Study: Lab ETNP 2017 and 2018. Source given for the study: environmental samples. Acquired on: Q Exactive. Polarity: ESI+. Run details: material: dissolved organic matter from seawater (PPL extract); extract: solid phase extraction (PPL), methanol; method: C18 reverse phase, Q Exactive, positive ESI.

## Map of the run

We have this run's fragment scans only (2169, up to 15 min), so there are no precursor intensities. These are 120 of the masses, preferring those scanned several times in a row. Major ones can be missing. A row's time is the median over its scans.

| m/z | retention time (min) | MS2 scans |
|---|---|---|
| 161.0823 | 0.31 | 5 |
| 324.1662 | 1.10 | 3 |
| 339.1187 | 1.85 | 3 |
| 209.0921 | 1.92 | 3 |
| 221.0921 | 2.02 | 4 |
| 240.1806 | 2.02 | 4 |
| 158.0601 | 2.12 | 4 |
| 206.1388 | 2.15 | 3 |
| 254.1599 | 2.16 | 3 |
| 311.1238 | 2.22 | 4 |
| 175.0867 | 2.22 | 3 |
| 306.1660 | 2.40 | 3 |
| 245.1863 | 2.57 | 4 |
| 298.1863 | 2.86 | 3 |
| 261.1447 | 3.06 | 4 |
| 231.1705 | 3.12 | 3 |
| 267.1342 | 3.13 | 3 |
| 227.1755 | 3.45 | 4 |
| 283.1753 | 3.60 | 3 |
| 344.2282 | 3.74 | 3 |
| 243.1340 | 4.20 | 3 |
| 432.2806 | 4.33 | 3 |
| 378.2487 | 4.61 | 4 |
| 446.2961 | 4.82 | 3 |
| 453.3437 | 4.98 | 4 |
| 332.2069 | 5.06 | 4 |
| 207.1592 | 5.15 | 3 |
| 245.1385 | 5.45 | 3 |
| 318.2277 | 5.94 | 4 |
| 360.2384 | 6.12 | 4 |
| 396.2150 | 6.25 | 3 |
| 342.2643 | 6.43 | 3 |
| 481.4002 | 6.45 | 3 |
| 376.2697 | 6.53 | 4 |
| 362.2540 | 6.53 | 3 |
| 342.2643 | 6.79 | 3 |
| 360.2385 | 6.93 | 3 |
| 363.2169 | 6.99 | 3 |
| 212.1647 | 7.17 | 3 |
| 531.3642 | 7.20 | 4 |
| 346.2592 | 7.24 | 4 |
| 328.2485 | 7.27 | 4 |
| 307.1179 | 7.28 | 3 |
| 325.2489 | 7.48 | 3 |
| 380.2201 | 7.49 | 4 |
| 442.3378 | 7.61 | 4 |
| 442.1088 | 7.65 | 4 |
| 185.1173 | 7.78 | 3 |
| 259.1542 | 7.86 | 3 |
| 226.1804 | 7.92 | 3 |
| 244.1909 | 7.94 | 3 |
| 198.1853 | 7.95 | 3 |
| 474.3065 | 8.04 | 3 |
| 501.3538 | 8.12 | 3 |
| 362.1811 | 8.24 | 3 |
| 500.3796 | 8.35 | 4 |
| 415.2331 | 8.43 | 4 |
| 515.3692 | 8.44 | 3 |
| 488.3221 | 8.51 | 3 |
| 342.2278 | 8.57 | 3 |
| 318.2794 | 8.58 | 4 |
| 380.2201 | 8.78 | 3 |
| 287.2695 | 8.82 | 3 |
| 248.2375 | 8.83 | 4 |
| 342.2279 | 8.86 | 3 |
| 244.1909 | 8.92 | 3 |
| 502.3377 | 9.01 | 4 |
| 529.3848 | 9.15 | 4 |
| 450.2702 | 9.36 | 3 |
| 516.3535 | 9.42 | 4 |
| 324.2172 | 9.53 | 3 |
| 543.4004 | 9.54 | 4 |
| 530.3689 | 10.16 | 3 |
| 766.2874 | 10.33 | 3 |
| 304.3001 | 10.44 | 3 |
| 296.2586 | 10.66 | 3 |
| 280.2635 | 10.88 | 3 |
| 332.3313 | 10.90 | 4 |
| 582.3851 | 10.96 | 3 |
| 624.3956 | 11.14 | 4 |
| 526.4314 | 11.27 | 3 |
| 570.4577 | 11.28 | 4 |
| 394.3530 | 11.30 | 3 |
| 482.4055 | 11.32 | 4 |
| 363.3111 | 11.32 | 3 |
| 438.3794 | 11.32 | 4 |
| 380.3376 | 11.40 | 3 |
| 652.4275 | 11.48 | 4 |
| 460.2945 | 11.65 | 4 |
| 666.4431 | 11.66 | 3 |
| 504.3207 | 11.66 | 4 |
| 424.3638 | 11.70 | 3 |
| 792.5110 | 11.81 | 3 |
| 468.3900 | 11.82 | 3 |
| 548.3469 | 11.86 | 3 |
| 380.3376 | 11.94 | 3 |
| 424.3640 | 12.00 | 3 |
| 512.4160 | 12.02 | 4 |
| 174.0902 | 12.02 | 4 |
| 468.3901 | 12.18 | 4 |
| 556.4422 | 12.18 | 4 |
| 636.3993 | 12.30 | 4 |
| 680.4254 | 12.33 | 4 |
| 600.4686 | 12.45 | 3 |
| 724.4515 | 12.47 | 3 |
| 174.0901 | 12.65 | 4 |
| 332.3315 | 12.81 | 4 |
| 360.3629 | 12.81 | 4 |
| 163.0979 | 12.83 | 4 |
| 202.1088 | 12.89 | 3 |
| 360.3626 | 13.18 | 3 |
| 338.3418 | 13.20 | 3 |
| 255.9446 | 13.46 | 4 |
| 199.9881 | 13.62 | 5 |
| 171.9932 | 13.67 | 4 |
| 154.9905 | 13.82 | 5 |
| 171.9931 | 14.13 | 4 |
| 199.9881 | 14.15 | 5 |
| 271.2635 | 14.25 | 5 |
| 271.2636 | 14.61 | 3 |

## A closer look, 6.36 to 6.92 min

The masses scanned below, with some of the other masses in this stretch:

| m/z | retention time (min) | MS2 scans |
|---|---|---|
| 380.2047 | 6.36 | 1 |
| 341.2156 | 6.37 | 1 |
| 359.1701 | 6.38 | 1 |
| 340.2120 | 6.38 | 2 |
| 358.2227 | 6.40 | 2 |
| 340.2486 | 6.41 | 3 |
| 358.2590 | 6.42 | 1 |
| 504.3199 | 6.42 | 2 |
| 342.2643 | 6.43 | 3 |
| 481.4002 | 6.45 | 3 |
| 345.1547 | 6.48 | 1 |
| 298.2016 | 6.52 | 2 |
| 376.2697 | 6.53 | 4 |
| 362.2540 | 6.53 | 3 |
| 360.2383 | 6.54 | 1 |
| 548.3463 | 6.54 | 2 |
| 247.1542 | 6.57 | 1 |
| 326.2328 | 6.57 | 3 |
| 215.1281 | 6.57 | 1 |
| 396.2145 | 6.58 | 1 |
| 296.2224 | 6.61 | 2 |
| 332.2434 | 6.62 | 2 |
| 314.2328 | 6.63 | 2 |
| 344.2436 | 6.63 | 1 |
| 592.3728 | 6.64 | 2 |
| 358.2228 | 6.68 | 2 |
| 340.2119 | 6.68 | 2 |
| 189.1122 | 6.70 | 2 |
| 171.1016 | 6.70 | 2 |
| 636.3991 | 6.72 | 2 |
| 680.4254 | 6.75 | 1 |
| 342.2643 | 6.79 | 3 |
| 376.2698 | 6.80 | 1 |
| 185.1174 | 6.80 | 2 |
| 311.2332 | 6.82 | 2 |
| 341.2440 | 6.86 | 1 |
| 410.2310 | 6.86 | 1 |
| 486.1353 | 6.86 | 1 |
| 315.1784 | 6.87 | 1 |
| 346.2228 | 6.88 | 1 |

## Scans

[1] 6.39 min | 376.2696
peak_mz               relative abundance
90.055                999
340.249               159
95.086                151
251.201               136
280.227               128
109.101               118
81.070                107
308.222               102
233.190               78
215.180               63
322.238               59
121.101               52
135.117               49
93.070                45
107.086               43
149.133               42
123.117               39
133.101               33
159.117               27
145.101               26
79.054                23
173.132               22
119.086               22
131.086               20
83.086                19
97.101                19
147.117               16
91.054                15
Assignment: Ion C19H38NO6+, likely [M+H]+ of C19H37NO6; structure open. Estimated probability 0.99. Class: Carboxylic acids and derivatives.
Peak formulas, by exact mass:
- 340.249 = C19H34NO4+ loss of 2 H2O
- 322.238 = C19H32NO3+ loss of 3 H2O
- 308.222 = C18H30NO3+
- 280.227 = C17H30NO2+
- 251.201 = C16H27O2+
- 233.190 = C16H25O+
- 215.180 = C16H23+
- 149.133 = C11H17+
- 135.117 = C10H15+
- 121.101 = C9H13+
- 109.101 = C8H13+
- 107.086 = C8H11+
- 95.086 = C7H11+
- 93.070 = C7H9+
- 90.055 = C3H8NO2+
- 81.070 = C6H9+

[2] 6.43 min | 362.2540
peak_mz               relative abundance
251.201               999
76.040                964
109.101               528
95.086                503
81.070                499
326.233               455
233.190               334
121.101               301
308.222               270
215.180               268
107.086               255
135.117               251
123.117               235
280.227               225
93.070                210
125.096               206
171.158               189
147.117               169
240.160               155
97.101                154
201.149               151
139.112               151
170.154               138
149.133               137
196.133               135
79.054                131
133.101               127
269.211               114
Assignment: Ion C18H36NO6+, likely [M+H]+ of C18H35NO6; structure open. Estimated probability 0.98. Class: Carboxylic acids and derivatives.
Peak formulas, by exact mass:
- 326.233 = C18H32NO4+ loss of 2 H2O
- 308.222 = C18H30NO3+ loss of 3 H2O
- 280.227 = C17H30NO2+
- 269.211 = C16H29O3+ loss of C2H7NO3
- 251.201 = C16H27O2+
- 233.190 = C16H25O+
- 215.180 = C16H23+
- 201.149 = C11H21O3+ loss of C7H15NO3
- 196.133 = C11H18NO2+
- 170.154 = C10H20NO+ loss of C8H16O5
- 149.133 = C11H17+
- 147.117 = C11H15+
- 139.112 = C9H15O+
- 135.117 = C10H15+
- 133.101 = C10H13+
- 125.096 = C8H13O+
- 123.117 = C9H15+
- 121.101 = C9H13+
- 109.101 = C8H13+
- 107.086 = C8H11+
- 97.101 = C7H13+
- 95.086 = C7H11+
- 93.070 = C7H9+
- 81.070 = C6H9+
- 79.054 = C6H7+
- 76.040 = C2H6NO2+
Structure candidates for C18H35NO6 [M+H]+, most likely first:
- O=C(O)CNC(=O)CCCCCCCC(O)C(O)CCCCCCO (in silico) (16%)
- not listed (84%)

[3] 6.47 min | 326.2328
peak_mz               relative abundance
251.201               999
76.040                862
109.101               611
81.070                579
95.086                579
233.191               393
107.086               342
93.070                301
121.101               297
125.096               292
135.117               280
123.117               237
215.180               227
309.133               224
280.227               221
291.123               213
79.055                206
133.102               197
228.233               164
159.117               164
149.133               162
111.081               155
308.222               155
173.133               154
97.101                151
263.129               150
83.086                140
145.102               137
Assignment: The ion is C18H32NO4+. Estimated probability 0.99. Class: Carboxylic acids and derivatives.
Peak formulas, by exact mass:
- 308.222 = C18H30NO3+ loss of H2O
- 280.227 = C17H30NO2+ loss of CH2O2
- 251.201 = C16H27O2+ loss of C2H5NO2
- 233.191 = C16H25O+ loss of C2H7NO3
- 228.233 = C14H30NO+ loss of C4H2O3
- 215.180 = C16H23+
- 173.133 = C13H17+
- 159.117 = C12H15+
- 149.133 = C11H17+ loss of C7H15NO4
- 145.102 = C11H13+
- 135.117 = C10H15+ loss of C8H17NO4
- 133.102 = C10H13+ loss of C8H19NO4
- 125.096 = C8H13O+
- 123.117 = C9H15+
- 121.101 = C9H13+
- 111.081 = C7H11O+
- 109.101 = C8H13+
- 107.086 = C8H11+
- 97.101 = C7H13+
- 95.086 = C7H11+
- 93.070 = C7H9+
- 83.086 = C6H11+
- 81.070 = C6H9+
- 79.055 = C6H7+
- 76.040 = C2H6NO2+

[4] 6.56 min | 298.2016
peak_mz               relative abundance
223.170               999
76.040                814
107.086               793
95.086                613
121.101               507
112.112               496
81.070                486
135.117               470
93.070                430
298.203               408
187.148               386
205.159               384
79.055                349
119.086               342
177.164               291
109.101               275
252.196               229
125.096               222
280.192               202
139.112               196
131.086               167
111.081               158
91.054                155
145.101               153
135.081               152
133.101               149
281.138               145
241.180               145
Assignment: Tentatively the lipid FA 14:2;O amide of glycine (C16H27NO4, [M+H]+). Estimated probability 0.53.
Peak formulas, by exact mass:
- 298.203 = C16H28NO4+ (precursor)
- 280.192 = C16H26NO3+ loss of H2O
- 252.196 = C15H26NO2+ loss of CH2O2
- 241.180 = C14H25O3+ loss of C2H3NO
- 223.170 = C14H23O2+ loss of C2H5NO2
- 205.159 = C14H21O+ loss of C2H7NO3
- 187.148 = C14H19+
- 177.164 = C13H21+ loss of C3H7NO4
- 145.101 = C11H13+
- 139.112 = C9H15O+ loss of C7H13NO3
- 135.117 = C10H15+ loss of C6H13NO4
- 135.081 = C9H11O+ loss of C7H17NO3
- 133.101 = C10H13+ loss of C6H15NO4
- 131.086 = C10H11+
- 125.096 = C8H13O+ loss of C8H15NO3
- 121.101 = C9H13+ loss of C7H15NO4
- 119.086 = C9H11+ loss of C7H17NO4
- 112.112 = C7H14N+ loss of C9H14O4
- 111.081 = C7H11O+ loss of C9H17NO3
- 109.101 = C8H13+ loss of C8H15NO4
- 107.086 = C8H11+ loss of C8H17NO4
- 95.086 = C7H11+
- 93.070 = C7H9+
- 91.054 = C7H7+
- 81.070 = C6H9+
- 79.055 = C6H7+
- 76.040 = C2H6NO2+

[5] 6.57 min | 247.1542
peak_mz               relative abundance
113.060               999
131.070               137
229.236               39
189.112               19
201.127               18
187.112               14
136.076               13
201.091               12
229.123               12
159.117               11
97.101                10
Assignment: Tentative composition C12H23O5+. Estimated probability 0.64.
Peak formulas, by exact mass:
- 131.070 = C6H11O3+ loss of C6H12O2
- 113.060 = C6H9O2+ loss of C6H14O3

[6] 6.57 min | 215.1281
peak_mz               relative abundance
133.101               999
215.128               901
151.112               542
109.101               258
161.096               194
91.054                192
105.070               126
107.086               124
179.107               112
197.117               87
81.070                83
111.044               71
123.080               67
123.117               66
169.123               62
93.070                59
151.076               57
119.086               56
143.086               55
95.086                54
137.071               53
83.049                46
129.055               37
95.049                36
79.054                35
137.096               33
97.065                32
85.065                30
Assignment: Tentatively the lipid FA 11:2;O2 (C11H18O4, [M+H]+). Estimated probability 0.61.
Peak formulas, by exact mass:
- 215.128 = C11H19O4+ (precursor)
- 197.117 = C11H17O3+ loss of H2O
- 179.107 = C11H15O2+ loss of 2 H2O
- 169.123 = C10H17O2+ loss of CH2O2
- 161.096 = C11H13O+ loss of 3 H2O
- 151.112 = C10H15O+ loss of CH2O2 + H2O
- 151.076 = C9H11O2+
- 143.086 = C11H11+
- 133.101 = C10H13+
- 123.117 = C9H15+ loss of C2H4O4
- 123.080 = C8H11O+ loss of C3H8O3
- 119.086 = C9H11+
- 111.044 = C6H7O2+ loss of C5H12O2
- 109.101 = C8H13+ loss of C3H6O4
- 107.086 = C8H11+ loss of C3H8O4
- 105.070 = C8H9+
- 95.086 = C7H11+ loss of C4H8O4
- 93.070 = C7H9+ loss of C4H10O4
- 91.054 = C7H7+
- 83.049 = C5H7O+ loss of C6H12O3
- 81.070 = C6H9+ loss of C5H10O4

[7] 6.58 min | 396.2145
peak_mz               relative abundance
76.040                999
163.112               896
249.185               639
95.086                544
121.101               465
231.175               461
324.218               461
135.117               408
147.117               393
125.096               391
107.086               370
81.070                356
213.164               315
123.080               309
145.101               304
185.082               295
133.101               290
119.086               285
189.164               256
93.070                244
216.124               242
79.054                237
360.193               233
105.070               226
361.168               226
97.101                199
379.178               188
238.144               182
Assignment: Losses from the precursor: 2 H2O to 360.193. Fragments with one fitting formula: 163.112 C11H15O+, 147.117 C11H15+, 145.101 C11H13+, 135.117 C10H15+, 133.101 C10H13+, 125.096 C8H13O+, 123.080 C8H11O+, 121.101 C9H13+, 119.086 C9H11+, 107.086 C8H11+, 105.070 C8H9+, 97.101 C7H13+, 95.086 C7H11+, 93.070 C7H9+, 81.070 C6H9+, 79.054 C6H7+, 76.040 C2H6NO2+. Tentative formulas, best first: C17H35NO7P+, score 0.38. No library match.

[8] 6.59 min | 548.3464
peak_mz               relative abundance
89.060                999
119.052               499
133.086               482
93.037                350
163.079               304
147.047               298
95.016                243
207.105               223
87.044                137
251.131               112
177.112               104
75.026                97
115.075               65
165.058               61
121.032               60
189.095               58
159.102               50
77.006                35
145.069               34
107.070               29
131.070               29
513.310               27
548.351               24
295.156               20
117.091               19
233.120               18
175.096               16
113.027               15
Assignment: Fragments with one fitting formula: 159.102 C8H15O3+, 133.086 C6H13O3+, 115.075 C6H11O2+, 89.060 C4H9O2+, 87.044 C4H7O2+. Often a marker: 133.086 (polyethylene glycol unit), 89.060 (polyethylene glycol unit); isomers are possible. No formula scored well. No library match.

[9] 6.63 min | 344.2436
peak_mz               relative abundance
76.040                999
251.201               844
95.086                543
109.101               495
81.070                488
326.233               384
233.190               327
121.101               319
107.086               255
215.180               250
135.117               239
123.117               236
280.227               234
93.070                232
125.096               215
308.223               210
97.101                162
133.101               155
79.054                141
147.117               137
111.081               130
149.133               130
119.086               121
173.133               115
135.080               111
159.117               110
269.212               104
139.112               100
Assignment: Ion C18H34NO5+, likely [M+H]+ of C18H33NO5; structure open. Estimated probability 0.98. Class: Carboxylic acids and derivatives.
Peak formulas, by exact mass:
- 326.233 = C18H32NO4+ loss of H2O
- 308.223 = C18H30NO3+ loss of 2 H2O
- 280.227 = C17H30NO2+ loss of CH2O2 + H2O
- 269.212 = C16H29O3+ loss of C2H5NO2
- 251.201 = C16H27O2+ loss of C2H7NO3
- 233.190 = C16H25O+
- 215.180 = C16H23+
- 173.133 = C13H17+
- 159.117 = C12H15+
- 149.133 = C11H17+ loss of C7H17NO5
- 147.117 = C11H15+
- 139.112 = C9H15O+
- 135.117 = C10H15+
- 135.080 = C9H11O+
- 133.101 = C10H13+
- 125.096 = C8H13O+
- 123.117 = C9H15+
- 121.101 = C9H13+
- 119.086 = C9H11+
- 111.081 = C7H11O+
- 109.101 = C8H13+
- 107.086 = C8H11+
- 97.101 = C7H13+
- 95.086 = C7H11+
- 93.070 = C7H9+
- 81.070 = C6H9+
- 79.054 = C6H7+
- 76.040 = C2H6NO2+
Structure candidates for C18H33NO5 [M+H]+, most likely first:
- O=C(O)CNC(=O)CCCCCCCCC(=O)CCCCCCO (in silico) (9%)
- 16-(carboxymethylamino)-16-oxohexadecanoic acid, O=C(O)CCCCCCCCCCCCCCC(=O)NCC(=O)O (in silico) (3%)
- not listed (88%)

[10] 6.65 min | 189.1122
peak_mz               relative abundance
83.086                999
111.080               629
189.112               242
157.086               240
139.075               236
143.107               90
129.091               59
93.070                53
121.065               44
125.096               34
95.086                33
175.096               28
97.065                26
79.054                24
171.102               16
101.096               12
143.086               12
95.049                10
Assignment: The ion is C9H17O4+. Estimated probability 1.00.
Peak formulas, by exact mass:
- 189.112 = C9H17O4+ (precursor)
- 157.086 = C8H13O3+ loss of CH4O
- 143.107 = C8H15O2+ loss of CH2O2
- 139.075 = C8H11O2+
- 129.091 = C7H13O2+ loss of C2H4O2
- 121.065 = C8H9O+
- 111.080 = C7H11O+ loss of C2H6O3
- 93.070 = C7H9+
- 83.086 = C6H11+ loss of C3H6O4

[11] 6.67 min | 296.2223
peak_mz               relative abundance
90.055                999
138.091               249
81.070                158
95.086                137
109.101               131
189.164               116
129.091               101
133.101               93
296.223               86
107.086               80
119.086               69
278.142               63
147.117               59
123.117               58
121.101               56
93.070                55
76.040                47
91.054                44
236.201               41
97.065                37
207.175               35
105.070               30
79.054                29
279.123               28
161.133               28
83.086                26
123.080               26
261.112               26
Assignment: Ion C17H30NO3+, likely [M+H]+ of C17H29NO3; structure open. Estimated probability 0.96. Class: Carboxylic acids and derivatives.
Peak formulas, by exact mass:
- 296.223 = C17H30NO3+ (precursor)
- 236.201 = C15H26NO+ loss of C2H4O2
- 189.164 = C14H21+ loss of C3H9NO3
- 147.117 = C11H15+ loss of C6H15NO3
- 138.091 = C8H12NO+ loss of C9H18O2
- 133.101 = C10H13+ loss of C7H17NO3
- 129.091 = C7H13O2+ loss of C10H17NO
- 123.117 = C9H15+ loss of C8H15NO3
- 121.101 = C9H13+ loss of C8H17NO3
- 119.086 = C9H11+ loss of C8H19NO3
- 109.101 = C8H13+ loss of C9H17NO3
- 107.086 = C8H11+ loss of C9H19NO3
- 95.086 = C7H11+
- 93.070 = C7H9+
- 91.054 = C7H7+
- 90.055 = C3H8NO2+
- 81.070 = C6H9+
- 76.040 = C2H6NO2+

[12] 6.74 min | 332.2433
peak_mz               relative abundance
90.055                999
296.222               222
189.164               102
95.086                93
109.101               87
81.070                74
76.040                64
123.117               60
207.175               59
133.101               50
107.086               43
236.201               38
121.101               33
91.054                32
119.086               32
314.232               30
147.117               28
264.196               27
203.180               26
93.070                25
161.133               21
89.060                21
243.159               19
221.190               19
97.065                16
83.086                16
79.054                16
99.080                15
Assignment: Ion C17H34NO5+, likely [M+H]+ of C17H33NO5; structure open. Estimated probability 0.87. Class: Carboxylic acids and derivatives.
Peak formulas, by exact mass:
- 296.222 = C17H30NO3+ loss of 2 H2O
- 207.175 = C14H23O+
- 189.164 = C14H21+
- 133.101 = C10H13+
- 123.117 = C9H15+
- 109.101 = C8H13+
- 107.086 = C8H11+
- 95.086 = C7H11+
- 90.055 = C3H8NO2+
- 81.070 = C6H9+
- 76.040 = C2H6NO2+

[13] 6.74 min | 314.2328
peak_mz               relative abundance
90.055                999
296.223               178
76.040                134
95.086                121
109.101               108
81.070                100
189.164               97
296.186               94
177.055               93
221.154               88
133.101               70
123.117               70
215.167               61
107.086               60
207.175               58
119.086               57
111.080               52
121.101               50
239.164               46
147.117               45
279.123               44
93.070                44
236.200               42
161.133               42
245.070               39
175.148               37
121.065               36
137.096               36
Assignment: Elutes with scan 12, and the two masses fit one molecule, C17H33NO5, as [M+H]+ there and [M+H-H2O]+ here. That would make the ion C17H32NO4+.
Peak formulas, by exact mass:
- 296.223 = C17H30NO3+ loss of H2O
- 239.164 = C14H23O3+ loss of C3H9NO
- 236.200 = C15H26NO+ loss of C2H6O3
- 221.154 = C14H21O2+
- 207.175 = C14H23O+ loss of C3H9NO3
- 189.164 = C14H21+
- 161.133 = C12H17+
- 147.117 = C11H15+
- 133.101 = C10H13+
- 123.117 = C9H15+ loss of C8H17NO4
- 121.101 = C9H13+ loss of C8H19NO4
- 119.086 = C9H11+
- 111.080 = C7H11O+
- 109.101 = C8H13+
- 107.086 = C8H11+
- 95.086 = C7H11+
- 93.070 = C7H9+
- 90.055 = C3H8NO2+
- 81.070 = C6H9+
- 76.040 = C2H6NO2+

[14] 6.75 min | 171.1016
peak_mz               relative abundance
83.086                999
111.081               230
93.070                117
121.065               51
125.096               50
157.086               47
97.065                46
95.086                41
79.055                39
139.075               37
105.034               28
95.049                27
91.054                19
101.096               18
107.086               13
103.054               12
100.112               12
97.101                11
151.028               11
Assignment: The ion is C9H15O3+. Estimated probability 1.00. Class: Lactones.
Peak formulas, by exact mass:
- 157.086 = C8H13O3+ loss of CH2
- 125.096 = C8H13O+ loss of CH2O2
- 121.065 = C8H9O+
- 111.081 = C7H11O+ loss of C2H4O2
- 97.065 = C6H9O+ loss of C3H6O2
- 95.086 = C7H11+ loss of C2H4O3
- 93.070 = C7H9+ loss of C2H6O3
- 83.086 = C6H11+ loss of C3H4O3

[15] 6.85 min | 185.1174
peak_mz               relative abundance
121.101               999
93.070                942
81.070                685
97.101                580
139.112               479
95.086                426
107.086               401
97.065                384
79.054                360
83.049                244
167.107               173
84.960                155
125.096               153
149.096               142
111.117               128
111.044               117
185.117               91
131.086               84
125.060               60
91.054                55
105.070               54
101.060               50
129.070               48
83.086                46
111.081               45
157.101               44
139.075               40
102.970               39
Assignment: The ion is C10H17O3+. Estimated probability 1.00.
Peak formulas, by exact mass:
- 185.117 = C10H17O3+ (precursor)
- 167.107 = C10H15O2+ loss of H2O
- 149.096 = C10H13O+ loss of 2 H2O
- 139.112 = C9H15O+ loss of CH2O2
- 131.086 = C10H11+ loss of 3 H2O
- 125.096 = C8H13O+ loss of C2H4O2
- 125.060 = C7H9O2+ loss of C3H8O
- 121.101 = C9H13+ loss of CH2O2 + H2O
- 111.117 = C8H15+ loss of C2H2O3
- 111.081 = C7H11O+ loss of C3H6O2
- 111.044 = C6H7O2+ loss of C4H10O
- 107.086 = C8H11+ loss of C2H6O3
- 105.070 = C8H9+
- 101.060 = C5H9O2+ loss of C5H8O
- 97.101 = C7H13+ loss of C3H4O3
- 97.065 = C6H9O+ loss of C4H8O2
- 95.086 = C7H11+ loss of C3H6O3
- 93.070 = C7H9+ loss of C3H8O3
- 91.054 = C7H7+
- 83.086 = C6H11+ loss of C4H6O3
- 83.049 = C5H7O+ loss of C5H10O2
- 81.070 = C6H9+ loss of C4H8O3
- 79.054 = C6H7+ loss of C4H10O3

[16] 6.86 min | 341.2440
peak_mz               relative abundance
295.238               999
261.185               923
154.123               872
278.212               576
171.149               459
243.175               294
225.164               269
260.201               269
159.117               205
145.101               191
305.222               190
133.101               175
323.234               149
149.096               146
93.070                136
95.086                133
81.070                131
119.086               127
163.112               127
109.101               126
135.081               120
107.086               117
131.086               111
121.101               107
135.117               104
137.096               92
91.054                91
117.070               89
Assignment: The ion is C18H33N2O4+. Estimated probability 0.99.
Peak formulas, by exact mass:
- 323.234 = C18H31N2O3+ loss of H2O
- 305.222 = C18H29N2O2+ loss of 2 H2O
- 295.238 = C17H31N2O2+ loss of CH2O2
- 278.212 = C17H28NO2+ loss of CH5NO2
- 261.185 = C17H25O2+
- 260.201 = C17H26NO+
- 243.175 = C17H23O+
- 225.164 = C17H21+
- 171.149 = C9H19N2O+ loss of C9H14O3
- 163.112 = C11H15O+ loss of C7H18N2O3
- 159.117 = C12H15+
- 154.123 = C9H16NO+ loss of C9H17NO3
- 149.096 = C10H13O+ loss of C8H20N2O3
- 145.101 = C11H13+
- 137.096 = C9H13O+
- 135.117 = C10H15+
- 135.081 = C9H11O+
- 133.101 = C10H13+
- 131.086 = C10H11+
- 121.101 = C9H13+
- 119.086 = C9H11+
- 117.070 = C9H9+
- 109.101 = C8H13+
- 107.086 = C8H11+
- 95.086 = C7H11+
- 93.070 = C7H9+
- 91.054 = C7H7+
- 81.070 = C6H9+

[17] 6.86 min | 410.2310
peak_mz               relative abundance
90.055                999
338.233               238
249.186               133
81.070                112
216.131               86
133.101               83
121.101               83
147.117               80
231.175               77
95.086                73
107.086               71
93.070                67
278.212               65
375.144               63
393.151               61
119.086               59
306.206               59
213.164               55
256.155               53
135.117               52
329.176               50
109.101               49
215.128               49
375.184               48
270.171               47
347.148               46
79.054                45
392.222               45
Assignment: Tentative formulas, best first: C18H37NO7P+, score 0.78. If right, neutral C18H36NO7P, [M+H]+. Under C18H37NO7P+: fragments: 306.206 C18H28NO3+, 278.212 C17H28NO2+, 270.171 C14H24NO4+, 256.155 C13H22NO4+, 249.186 C16H25O2+, 231.175 C16H23O+, 215.128 C11H19O4+, 213.164 C16H21+, 147.117 C11H15+, 135.117 C10H15+, 133.101 C10H13+, 121.101 C9H13+, 119.086 C9H11+, 109.101 C8H13+, 107.086 C8H11+, 95.086 C7H11+, 93.070 C7H9+, 90.055 C3H8NO2+, 81.070 C6H9+, 79.054 C6H7+. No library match.

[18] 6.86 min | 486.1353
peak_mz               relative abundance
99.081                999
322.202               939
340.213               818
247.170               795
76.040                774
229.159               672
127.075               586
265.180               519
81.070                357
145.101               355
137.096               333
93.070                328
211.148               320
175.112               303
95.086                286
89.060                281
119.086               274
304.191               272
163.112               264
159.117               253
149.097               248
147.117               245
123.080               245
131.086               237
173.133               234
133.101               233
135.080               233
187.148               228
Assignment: Fragments with one fitting formula: 173.133 C13H17+, 163.112 C11H15O+, 159.117 C12H15+, 149.097 C10H13O+, 147.117 C11H15+, 145.101 C11H13+, 137.096 C9H13O+, 135.080 C9H11O+, 133.101 C10H13+, 131.086 C10H11+, 127.075 C7H11O2+, 123.080 C8H11O+, 119.086 C9H11+, 99.081 C6H11O+, 95.086 C7H11+, 93.070 C7H9+, 89.060 C4H9O2+, 81.070 C6H9+, 76.040 C2H6NO2+. Often a marker: 89.060 (polyethylene glycol unit); isomers are possible. No formula scored well. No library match.

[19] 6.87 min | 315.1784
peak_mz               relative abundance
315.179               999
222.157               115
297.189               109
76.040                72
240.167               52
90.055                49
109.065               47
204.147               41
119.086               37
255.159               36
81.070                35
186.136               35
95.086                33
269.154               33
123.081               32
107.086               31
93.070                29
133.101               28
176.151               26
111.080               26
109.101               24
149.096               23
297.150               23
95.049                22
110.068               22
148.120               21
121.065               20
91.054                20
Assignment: Losses from the precursor: C5H7NO3 to 186.136. Fragments with one fitting formula: 149.096 C10H13O+, 133.101 C10H13+, 123.081 C8H11O+, 121.065 C8H9O+, 119.086 C9H11+, 111.080 C7H11O+, 109.101 C8H13+, 109.065 C7H9O+, 107.086 C8H11+, 95.086 C7H11+, 95.049 C6H7O+, 93.070 C7H9+, 91.054 C7H7+, 90.055 C3H8NO2+, 81.070 C6H9+, 76.040 C2H6NO2+. Often a marker: 91.054 (benzyl or tropylium); isomers are possible. No formula scored well. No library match.

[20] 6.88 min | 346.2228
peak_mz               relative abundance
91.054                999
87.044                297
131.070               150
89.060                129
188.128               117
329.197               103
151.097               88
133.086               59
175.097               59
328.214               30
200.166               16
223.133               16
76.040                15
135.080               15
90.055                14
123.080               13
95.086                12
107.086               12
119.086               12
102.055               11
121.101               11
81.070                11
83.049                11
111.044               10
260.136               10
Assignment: The ion is C17H32NO6+. Estimated probability 0.95.
Peak formulas, by exact mass:
- 329.197 = C17H29O6+ loss of NH3
- 188.128 = C9H18NO3+ loss of C8H14O3
- 175.097 = C8H15O4+ loss of C9H17NO2
- 151.097 = C6H15O4+ loss of C11H17NO2
- 133.086 = C6H13O3+
- 131.070 = C6H11O3+
- 91.054 = C7H7+
- 89.060 = C4H9O2+
- 87.044 = C4H7O2+

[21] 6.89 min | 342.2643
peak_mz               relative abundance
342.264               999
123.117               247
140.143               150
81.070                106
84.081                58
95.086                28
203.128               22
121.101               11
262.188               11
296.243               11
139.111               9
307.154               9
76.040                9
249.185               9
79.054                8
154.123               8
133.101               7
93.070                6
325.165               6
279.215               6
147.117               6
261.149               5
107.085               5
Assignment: The ion is C19H36NO4+. Estimated probability 1.00. Class: Fatty Acyls.
Peak formulas, by exact mass:
- 342.264 = C19H36NO4+ (precursor)
- 203.128 = C10H19O4+ loss of C9H17N
- 140.143 = C9H18N+
- 123.117 = C9H15+
- 121.101 = C9H13+
- 95.086 = C7H11+
- 84.081 = C5H10N+
- 81.070 = C6H9+

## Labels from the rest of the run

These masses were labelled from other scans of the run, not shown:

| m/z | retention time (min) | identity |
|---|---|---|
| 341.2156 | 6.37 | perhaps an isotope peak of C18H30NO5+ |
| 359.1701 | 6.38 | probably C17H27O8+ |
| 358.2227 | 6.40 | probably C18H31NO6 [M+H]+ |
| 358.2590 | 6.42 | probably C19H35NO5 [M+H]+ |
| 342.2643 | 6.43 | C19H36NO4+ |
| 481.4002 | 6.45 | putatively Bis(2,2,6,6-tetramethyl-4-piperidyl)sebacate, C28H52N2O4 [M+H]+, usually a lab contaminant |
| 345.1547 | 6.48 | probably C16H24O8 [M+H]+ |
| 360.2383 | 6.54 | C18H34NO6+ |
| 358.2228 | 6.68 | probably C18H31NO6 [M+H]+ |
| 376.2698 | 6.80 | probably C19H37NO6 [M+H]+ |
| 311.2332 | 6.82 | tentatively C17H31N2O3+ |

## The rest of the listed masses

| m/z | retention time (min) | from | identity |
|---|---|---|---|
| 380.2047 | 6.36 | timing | probably [M+Na]+ of the molecule that gives 358.2227 (C18H31NO6) |
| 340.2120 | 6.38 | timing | probably [M+H-H2O]+ of the molecule that gives 358.2227 (C18H31NO6) |
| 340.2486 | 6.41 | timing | probably [M+H-H2O]+ of the molecule that gives 358.2590 (C19H35NO5) |
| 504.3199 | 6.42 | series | likely an ethoxylated polymer, one of a series 44.026 Da apart in neutral mass |
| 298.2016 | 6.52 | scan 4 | tentatively FA 14:2;O amide of glycine, C16H27NO4 [M+H]+ |
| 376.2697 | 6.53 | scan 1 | probably C19H37NO6 [M+H]+ |
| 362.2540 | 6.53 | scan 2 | probably C18H35NO6 [M+H]+ |
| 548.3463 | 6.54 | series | likely an ethoxylated polymer, one of a series 44.026 Da apart in neutral mass |
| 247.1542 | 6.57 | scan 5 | tentatively C12H23O5+ |
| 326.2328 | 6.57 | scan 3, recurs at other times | C18H32NO4+ (perhaps background, or a peak's tail) |
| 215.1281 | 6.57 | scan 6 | tentatively FA 11:2;O2, C11H18O4 [M+H]+ |
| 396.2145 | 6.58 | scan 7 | unassigned |
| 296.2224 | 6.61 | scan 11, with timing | probably [M+H-2H2O]+ of the molecule that gives 332.2434 (C17H33NO5) |
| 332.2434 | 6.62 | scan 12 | probably C17H33NO5 [M+H]+ |
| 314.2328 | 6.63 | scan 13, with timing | probably [M+H-H2O]+ of the molecule that gives 332.2434 (C17H33NO5) |
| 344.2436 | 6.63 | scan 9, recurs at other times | probably C18H33NO5 [M+H]+ (perhaps background, or a peak's tail) |
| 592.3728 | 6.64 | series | likely an ethoxylated polymer, one of a series 44.026 Da apart in neutral mass |
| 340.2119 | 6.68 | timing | probably [M+H-H2O]+ of the molecule that gives 358.2228 (C18H31NO6) |
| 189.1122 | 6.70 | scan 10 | C9H17O4+ |
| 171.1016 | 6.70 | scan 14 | C9H15O3+ |
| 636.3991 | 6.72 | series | likely an ethoxylated polymer, one of a series 44.026 Da apart in neutral mass |
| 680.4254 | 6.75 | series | likely an ethoxylated polymer, one of a series 44.026 Da apart in neutral mass |
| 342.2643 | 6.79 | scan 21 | C19H36NO4+ |
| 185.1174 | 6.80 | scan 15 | C10H17O3+ |
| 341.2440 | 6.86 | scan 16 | C18H33N2O4+ |
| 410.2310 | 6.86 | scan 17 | unassigned |
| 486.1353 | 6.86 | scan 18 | unassigned |
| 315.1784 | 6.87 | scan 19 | unassigned |
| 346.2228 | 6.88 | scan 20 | C17H32NO6+ |

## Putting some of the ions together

- At 6.40 min, 3 masses probably come from one molecule, C18H31NO6: 358.2227 [M+H]+, 380.2047 [M+Na]+ and 340.2120 [M+H-H2O]+.
- At 6.42 min, 2 masses probably come from one molecule, C19H35NO5: 358.2590 [M+H]+ and 340.2486 [M+H-H2O]+.
- At 6.62 min, 3 masses probably come from one molecule, C17H33NO5: 332.2434 [M+H]+, 314.2328 [M+H-H2O]+ and 296.2224 [M+H-2H2O]+.
- At 6.68 min, 2 masses probably come from one molecule, C18H31NO6: 358.2228 [M+H]+ and 340.2119 [M+H-H2O]+.